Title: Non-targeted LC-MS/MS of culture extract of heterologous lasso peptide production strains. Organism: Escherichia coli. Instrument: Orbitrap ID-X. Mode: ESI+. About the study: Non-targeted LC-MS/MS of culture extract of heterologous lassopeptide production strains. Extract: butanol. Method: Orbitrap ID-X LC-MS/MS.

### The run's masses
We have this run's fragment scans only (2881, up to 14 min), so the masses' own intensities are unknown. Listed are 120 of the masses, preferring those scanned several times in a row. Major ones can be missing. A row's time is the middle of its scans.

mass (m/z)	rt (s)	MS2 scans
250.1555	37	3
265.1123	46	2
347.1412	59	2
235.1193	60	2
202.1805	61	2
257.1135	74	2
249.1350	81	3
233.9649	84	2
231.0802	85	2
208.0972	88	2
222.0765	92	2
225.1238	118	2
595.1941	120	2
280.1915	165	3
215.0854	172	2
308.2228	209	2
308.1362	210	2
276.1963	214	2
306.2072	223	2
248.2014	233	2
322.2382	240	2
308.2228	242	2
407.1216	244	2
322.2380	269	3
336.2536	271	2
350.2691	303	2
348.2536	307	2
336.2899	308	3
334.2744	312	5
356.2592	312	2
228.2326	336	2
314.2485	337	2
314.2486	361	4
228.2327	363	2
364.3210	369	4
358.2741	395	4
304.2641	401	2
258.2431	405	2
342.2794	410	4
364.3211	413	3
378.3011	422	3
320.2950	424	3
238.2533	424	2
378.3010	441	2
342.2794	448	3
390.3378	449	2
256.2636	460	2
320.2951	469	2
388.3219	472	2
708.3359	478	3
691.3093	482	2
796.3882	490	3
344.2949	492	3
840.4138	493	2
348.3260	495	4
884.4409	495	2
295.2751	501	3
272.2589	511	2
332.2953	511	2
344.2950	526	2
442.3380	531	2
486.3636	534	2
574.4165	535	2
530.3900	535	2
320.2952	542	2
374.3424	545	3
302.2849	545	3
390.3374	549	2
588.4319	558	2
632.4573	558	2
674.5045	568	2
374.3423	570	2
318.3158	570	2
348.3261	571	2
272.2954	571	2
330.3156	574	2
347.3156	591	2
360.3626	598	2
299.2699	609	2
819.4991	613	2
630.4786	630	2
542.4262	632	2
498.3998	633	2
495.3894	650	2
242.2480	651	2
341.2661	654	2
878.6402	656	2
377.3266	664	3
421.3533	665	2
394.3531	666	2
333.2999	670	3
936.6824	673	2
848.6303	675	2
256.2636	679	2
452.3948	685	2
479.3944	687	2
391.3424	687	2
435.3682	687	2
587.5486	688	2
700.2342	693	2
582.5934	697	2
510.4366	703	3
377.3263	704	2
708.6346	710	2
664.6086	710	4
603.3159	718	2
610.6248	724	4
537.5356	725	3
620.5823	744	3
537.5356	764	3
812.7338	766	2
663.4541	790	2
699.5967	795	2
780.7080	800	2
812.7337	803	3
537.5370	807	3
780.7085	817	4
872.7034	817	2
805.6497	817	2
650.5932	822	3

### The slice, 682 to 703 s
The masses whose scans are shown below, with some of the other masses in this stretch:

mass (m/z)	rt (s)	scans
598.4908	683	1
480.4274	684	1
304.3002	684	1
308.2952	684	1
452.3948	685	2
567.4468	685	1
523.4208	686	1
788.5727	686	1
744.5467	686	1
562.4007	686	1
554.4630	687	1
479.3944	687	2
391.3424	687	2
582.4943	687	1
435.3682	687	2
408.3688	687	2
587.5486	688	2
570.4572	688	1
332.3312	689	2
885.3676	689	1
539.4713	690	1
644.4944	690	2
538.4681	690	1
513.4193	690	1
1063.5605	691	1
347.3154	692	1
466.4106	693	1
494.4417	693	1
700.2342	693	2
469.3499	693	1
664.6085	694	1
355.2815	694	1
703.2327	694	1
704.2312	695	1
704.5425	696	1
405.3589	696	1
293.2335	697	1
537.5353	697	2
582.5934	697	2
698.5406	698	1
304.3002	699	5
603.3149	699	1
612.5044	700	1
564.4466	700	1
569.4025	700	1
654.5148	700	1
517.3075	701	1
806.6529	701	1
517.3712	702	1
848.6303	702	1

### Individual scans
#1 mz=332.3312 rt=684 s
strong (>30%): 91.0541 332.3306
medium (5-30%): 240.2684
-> Benzyl-dimethyl-tetradecylammonium, CCCCCCCCCCCCCC[N+](C)(C)Cc1ccccc1 or a close isomer (C23H42N, [M]+). (p = 0.97) Class: Benzene and substituted derivatives.

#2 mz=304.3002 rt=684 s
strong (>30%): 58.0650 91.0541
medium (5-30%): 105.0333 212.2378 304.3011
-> Benzododecinium, CCCCCCCCCCCC[N+](C)(C)Cc1ccccc1 or a close isomer (C21H38N, [M]+). (p = 0.97) Class: Benzene and substituted derivatives.

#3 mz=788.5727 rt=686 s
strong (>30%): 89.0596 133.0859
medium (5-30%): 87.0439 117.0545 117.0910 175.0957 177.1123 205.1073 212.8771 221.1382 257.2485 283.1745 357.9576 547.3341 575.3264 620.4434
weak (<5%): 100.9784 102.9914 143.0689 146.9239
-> Low-mass fragments fit 133.0859 C6H13O3+, 117.0910 C6H13O2+, 117.0545 C5H9O3+, 89.0596 C4H9O2+, 87.0439 C4H7O2+.

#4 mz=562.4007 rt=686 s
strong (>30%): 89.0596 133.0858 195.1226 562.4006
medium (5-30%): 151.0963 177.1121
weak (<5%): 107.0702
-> Low-mass fragments fit 151.0963 C6H15O4+, 133.0858 C6H13O3+, 89.0596 C4H9O2+.

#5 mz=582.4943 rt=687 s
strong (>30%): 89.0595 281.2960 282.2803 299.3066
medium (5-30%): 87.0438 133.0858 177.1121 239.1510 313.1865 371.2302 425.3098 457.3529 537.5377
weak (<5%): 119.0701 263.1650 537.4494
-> Ion formula probably C31H68NO8+. The call may need more than this one scan.

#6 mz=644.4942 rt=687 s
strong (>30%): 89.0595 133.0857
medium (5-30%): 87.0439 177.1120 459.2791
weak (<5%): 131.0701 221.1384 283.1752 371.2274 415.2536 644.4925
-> Ion C32H70NO11+, likely [M+NH4]+ of C32H66O11; structure open. (p = 0.90). Class: Organooxygen compounds.
Candidates for C32H66O11 [M+NH4]+, with the chance of each:
- CCCCCCCCCCCCOCCOCCOCCOCCOCCOCCOCCOCCOCCOCCO, p=37%
- CC(C)CC(C)CC(CC(C)C)OCCOCCOCCOCCOCCOCCOCCOCCOCCOCCO, p=6%
- CCCCCCCCCCC(C)OCCOCCOCCOCCOCCOCCOCCOCCOCCOCCO (in silico), p=4%
- not listed, p=53%

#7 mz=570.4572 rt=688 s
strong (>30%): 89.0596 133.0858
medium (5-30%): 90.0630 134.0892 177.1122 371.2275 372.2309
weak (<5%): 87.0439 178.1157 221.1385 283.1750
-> Ion C29H64NO9+, likely [M+NH4]+ of C29H60O9; structure open. (p = 0.96). Class: Organooxygen compounds.
Candidates for C29H60O9 [M+NH4]+, with the chance of each:
- CCCCCCCCCCCC(C)OCCOCCOCCOCCOCCOCCOCCOCCO, p=26%
- CCCCCCCCCCCCCOCCOCCOCCOCCOCCOCCOCCOCCO, p=14%
- CCCCCCCCCCC(CC)OCCOCCOCCOCCOCCOCCOCCOCCO (in silico), p=4%
- CCCCCCC(CCCCCC)OCCOCCOCCOCCOCCOCCOCCOCCO (in silico), p=3%
- not listed, p=53%

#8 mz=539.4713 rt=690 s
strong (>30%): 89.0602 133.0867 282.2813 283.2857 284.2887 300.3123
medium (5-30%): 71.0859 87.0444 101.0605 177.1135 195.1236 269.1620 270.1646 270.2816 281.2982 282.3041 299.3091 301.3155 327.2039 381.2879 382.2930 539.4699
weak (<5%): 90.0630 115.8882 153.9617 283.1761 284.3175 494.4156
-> Low-mass fragments fit 89.0602 C4H9O2+, 87.0444 C4H7O2+, 71.0859 C5H11+.

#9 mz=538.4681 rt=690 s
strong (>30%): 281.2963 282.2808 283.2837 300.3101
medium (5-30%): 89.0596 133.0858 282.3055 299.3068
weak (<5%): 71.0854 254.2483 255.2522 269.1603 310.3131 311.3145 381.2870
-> Ion formula probably C29H64NO7+. The call may need more than this one scan. Much of the strong signal is not assigned to this ion.

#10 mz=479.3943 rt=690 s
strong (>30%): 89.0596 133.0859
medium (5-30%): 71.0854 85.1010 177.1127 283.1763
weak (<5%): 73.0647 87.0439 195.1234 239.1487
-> Ion C26H55O7+, likely [M+H]+ of C26H54O7; structure open. (p = 0.97). Class: Organooxygen compounds.
Candidates for C26H54O7 [M+H]+, with the chance of each:
- 3,6,9,12,15,18-Hexaoxadotriacontan-1-ol, CCCCCCCCCCCCCCOCCOCCOCCOCCOCCOCCO, p=29%
- CCCCCCCCCCCCC(C)OCCOCCOCCOCCOCCOCCO (in silico), p=5%
- not listed, p=66%

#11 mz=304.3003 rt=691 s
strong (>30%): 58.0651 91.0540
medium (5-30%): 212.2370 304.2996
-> Benzododecinium, CCCCCCCCCCCC[N+](C)(C)Cc1ccccc1 or a close isomer (C21H38N, [M]+). (p = 0.97) Class: Benzene and substituted derivatives.

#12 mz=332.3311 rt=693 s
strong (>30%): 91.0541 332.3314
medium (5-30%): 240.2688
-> Benzyl-dimethyl-tetradecylammonium, CCCCCCCCCCCCCC[N+](C)(C)Cc1ccccc1 or a close isomer (C23H42N, [M]+). (p = 0.97) Class: Benzene and substituted derivatives.

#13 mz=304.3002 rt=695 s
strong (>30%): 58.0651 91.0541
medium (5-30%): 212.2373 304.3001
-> Benzododecinium, CCCCCCCCCCCC[N+](C)(C)Cc1ccccc1 or a close isomer (C21H38N, [M]+). (p = 0.97) Class: Benzene and substituted derivatives.

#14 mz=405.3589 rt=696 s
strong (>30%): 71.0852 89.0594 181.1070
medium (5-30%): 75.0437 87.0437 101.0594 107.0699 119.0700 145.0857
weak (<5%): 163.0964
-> Ion C23H49O5+, likely [M+H]+ of C23H48O5; structure open. (p = 0.99). Class: Glycerolipids.
Candidates for C23H48O5 [M+H]+, with the chance of each:
- CCCCCCCCCCCCCCCCOCC(O)COCCOCCO (in silico), p=9%
- 3-(3-hexadecoxy-2-methoxypropoxy)propane-1,2-diol, CCCCCCCCCCCCCCCCOCC(COCC(O)CO)OC, p=3%
- 1-octoxy-3-[2-(2-octoxyethoxy)ethoxy]propan-2-ol, CCCCCCCCOCCOCCOCC(O)COCCCCCCCC, p=3%
- not listed, p=85%

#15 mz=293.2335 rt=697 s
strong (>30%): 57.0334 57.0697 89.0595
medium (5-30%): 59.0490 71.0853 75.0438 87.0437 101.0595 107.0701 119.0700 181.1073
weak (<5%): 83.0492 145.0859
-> Ion C15H33O5+, likely [M+H]+ of C15H32O5; structure open. (p = 0.99) Class: Glycerolipids.

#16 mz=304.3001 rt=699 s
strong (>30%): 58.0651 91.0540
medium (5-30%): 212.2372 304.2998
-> Benzododecinium, CCCCCCCCCCCC[N+](C)(C)Cc1ccccc1 or a close isomer (C21H38N, [M]+). (p = 0.97) Class: Benzene and substituted derivatives.

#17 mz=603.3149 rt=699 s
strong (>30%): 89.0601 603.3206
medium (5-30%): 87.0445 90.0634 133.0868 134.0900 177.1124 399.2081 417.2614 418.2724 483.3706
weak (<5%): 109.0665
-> Low-mass fragments fit 89.0601 C4H9O2+, 87.0445 C4H7O2+.

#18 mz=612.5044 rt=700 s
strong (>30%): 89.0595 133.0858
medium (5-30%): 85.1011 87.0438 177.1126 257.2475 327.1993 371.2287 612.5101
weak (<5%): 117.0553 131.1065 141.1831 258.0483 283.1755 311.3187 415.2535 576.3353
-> Ion C32H70NO9+, likely [M+NH4]+ of C32H66O9; structure open. (p = 0.93).
Candidates for C32H66O9 [M+NH4]+, with the chance of each:
- CCCCCCCCCCCCCCCCOCCOCCOCCOCCOCCOCCOCCOCCO, p=49%
- CCCCCCCCCCCCCCC(C)OCCOCCOCCOCCOCCOCCOCCOCCO (in silico), p=3%
- not listed, p=48%

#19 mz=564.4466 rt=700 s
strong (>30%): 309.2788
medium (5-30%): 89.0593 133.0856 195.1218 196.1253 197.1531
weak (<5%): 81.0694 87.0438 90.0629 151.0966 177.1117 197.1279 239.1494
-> [M+NH4]+ of C30H58O8; probably CCCCCCCCC=CCCCCCCCC(=O)OCCOCCOCCOCCOCCOCCO or a near isomer. (p = 0.71) Class: Fatty Acyls.

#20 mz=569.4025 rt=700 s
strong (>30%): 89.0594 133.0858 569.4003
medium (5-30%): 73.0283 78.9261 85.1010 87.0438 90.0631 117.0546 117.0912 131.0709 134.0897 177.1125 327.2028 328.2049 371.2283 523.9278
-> Comes out with scan 19, and the two masses fit one molecule, C30H58O8, as [M+NH4]+ there and [M+Na]+ here. [M+Na]+ of C30H58O8; a weak lead is CCCCCCCCC=CCCCCCCCC(=O)OCCOCCOCCOCCOCCOCCO or something close to it. (p = 0.67) Class: Fatty Acyls. This ion alone may not settle the call.

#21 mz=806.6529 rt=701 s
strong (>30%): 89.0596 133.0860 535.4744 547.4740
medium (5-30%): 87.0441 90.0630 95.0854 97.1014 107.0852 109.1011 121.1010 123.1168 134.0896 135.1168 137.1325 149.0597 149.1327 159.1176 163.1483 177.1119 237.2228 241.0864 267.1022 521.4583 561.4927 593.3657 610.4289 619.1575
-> Low-mass fragments fit 149.1327 C11H17+, 133.0860 C6H13O3+, 109.1011 C8H13+, 95.0854 C7H11+, 89.0596 C4H9O2+.

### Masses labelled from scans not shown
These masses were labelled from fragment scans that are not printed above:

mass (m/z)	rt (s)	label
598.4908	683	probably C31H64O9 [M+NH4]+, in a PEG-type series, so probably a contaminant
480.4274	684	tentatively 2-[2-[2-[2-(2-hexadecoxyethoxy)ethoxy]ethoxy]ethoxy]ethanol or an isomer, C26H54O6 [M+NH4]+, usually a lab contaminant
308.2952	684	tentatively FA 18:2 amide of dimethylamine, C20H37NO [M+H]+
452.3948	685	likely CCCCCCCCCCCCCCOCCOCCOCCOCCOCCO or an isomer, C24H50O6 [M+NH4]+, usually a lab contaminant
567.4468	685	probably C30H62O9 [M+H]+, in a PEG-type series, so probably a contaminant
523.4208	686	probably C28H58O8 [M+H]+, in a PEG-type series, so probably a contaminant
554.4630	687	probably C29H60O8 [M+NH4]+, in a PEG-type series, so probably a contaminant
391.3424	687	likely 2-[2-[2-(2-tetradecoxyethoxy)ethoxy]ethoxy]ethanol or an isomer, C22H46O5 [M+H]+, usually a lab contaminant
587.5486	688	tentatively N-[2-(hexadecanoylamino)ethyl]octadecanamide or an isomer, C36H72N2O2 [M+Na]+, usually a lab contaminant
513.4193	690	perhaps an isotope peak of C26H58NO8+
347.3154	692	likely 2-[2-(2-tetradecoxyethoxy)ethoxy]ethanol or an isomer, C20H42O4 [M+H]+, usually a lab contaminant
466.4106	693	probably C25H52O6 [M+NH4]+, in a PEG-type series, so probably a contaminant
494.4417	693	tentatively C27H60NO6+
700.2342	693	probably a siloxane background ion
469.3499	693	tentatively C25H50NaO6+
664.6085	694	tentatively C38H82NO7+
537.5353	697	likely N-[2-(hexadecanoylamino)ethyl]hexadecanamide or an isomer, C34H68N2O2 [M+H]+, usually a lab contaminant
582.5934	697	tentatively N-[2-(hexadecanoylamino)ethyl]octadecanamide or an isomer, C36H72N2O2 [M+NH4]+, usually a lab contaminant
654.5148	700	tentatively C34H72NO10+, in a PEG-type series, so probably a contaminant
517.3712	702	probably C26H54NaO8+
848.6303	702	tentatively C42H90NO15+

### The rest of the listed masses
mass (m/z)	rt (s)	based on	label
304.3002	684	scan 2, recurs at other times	Benzododecinium or an isomer, C21H38N [M]+, usually a lab contaminant (perhaps background, or a peak's tail)
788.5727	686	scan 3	unassigned
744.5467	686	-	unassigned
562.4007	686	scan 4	unassigned
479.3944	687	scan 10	probably C26H54O7 [M+H]+, in a PEG-type series, so probably a contaminant
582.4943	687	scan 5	tentatively C31H68NO8+
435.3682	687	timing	probably [M+H]+ of the molecule that gives 452.3948 (likely CCCCCCCCCCCCCCOCCOCCOCCOCCOCCO or an isomer), usually a lab contaminant
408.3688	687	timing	probably [M+NH4]+ of the molecule that gives 391.3424 (C22H46O5), usually a lab contaminant
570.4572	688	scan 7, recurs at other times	probably C29H60O9 [M+NH4]+ (perhaps background, or a peak's tail)
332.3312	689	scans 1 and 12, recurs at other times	Benzyl-dimethyl-tetradecylammonium or an isomer, C23H42N [M]+, usually a lab contaminant (perhaps background, or a peak's tail)
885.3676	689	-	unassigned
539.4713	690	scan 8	unassigned
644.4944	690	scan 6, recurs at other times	probably C32H66O11 [M+NH4]+ (perhaps background, or a peak's tail)
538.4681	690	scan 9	tentatively C29H64NO7+ (the spectrum may be mixed)
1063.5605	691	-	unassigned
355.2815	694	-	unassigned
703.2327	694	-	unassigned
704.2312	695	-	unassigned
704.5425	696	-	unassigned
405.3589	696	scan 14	probably C23H48O5 [M+H]+
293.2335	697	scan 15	probably C15H32O5 [M+H]+
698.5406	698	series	likely a PEG-type polymer or detergent, one of a series with steps of C2H4O
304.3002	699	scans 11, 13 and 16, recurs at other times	Benzododecinium or an isomer, C21H38N [M]+, usually a lab contaminant (perhaps background, or a peak's tail)
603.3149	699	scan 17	unassigned
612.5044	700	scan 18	probably C32H66O9 [M+NH4]+, in a PEG-type series, so probably a contaminant
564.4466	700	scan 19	likely CCCCCCCCC=CCCCCCCCC(=O)OCCOCCOCCOCCOCCOCCO or an isomer, C30H58O8 [M+NH4]+, usually a lab contaminant
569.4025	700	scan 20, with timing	probably [M+Na]+ of the molecule that gives 564.4466 (likely CCCCCCCCC=CCCCCCCCC(=O)OCCOCCOCCOCCOCCOCCO or an isomer), usually a lab contaminant
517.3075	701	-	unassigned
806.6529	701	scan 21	unassigned

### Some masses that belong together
- At 685 s, 2 masses probably come from one molecule, likely CCCCCCCCCCCCCCOCCOCCOCCOCCOCCO or an isomer (C24H50O6), usually a lab contaminant: 452.3948 [M+NH4]+ and 435.3682 [M+H]+.
- At 687 s, 2 masses probably come from one molecule, likely 2-[2-[2-(2-tetradecoxyethoxy)ethoxy]ethoxy]ethanol or an isomer (C22H46O5), usually a lab contaminant: 391.3424 [M+H]+ and 408.3688 [M+NH4]+.
- At 700 s, 2 masses probably come from one molecule, likely CCCCCCCCC=CCCCCCCCC(=O)OCCOCCOCCOCCOCCOCCO or an isomer (C30H58O8), usually a lab contaminant: 564.4466 [M+NH4]+ and 569.4025 [M+Na]+.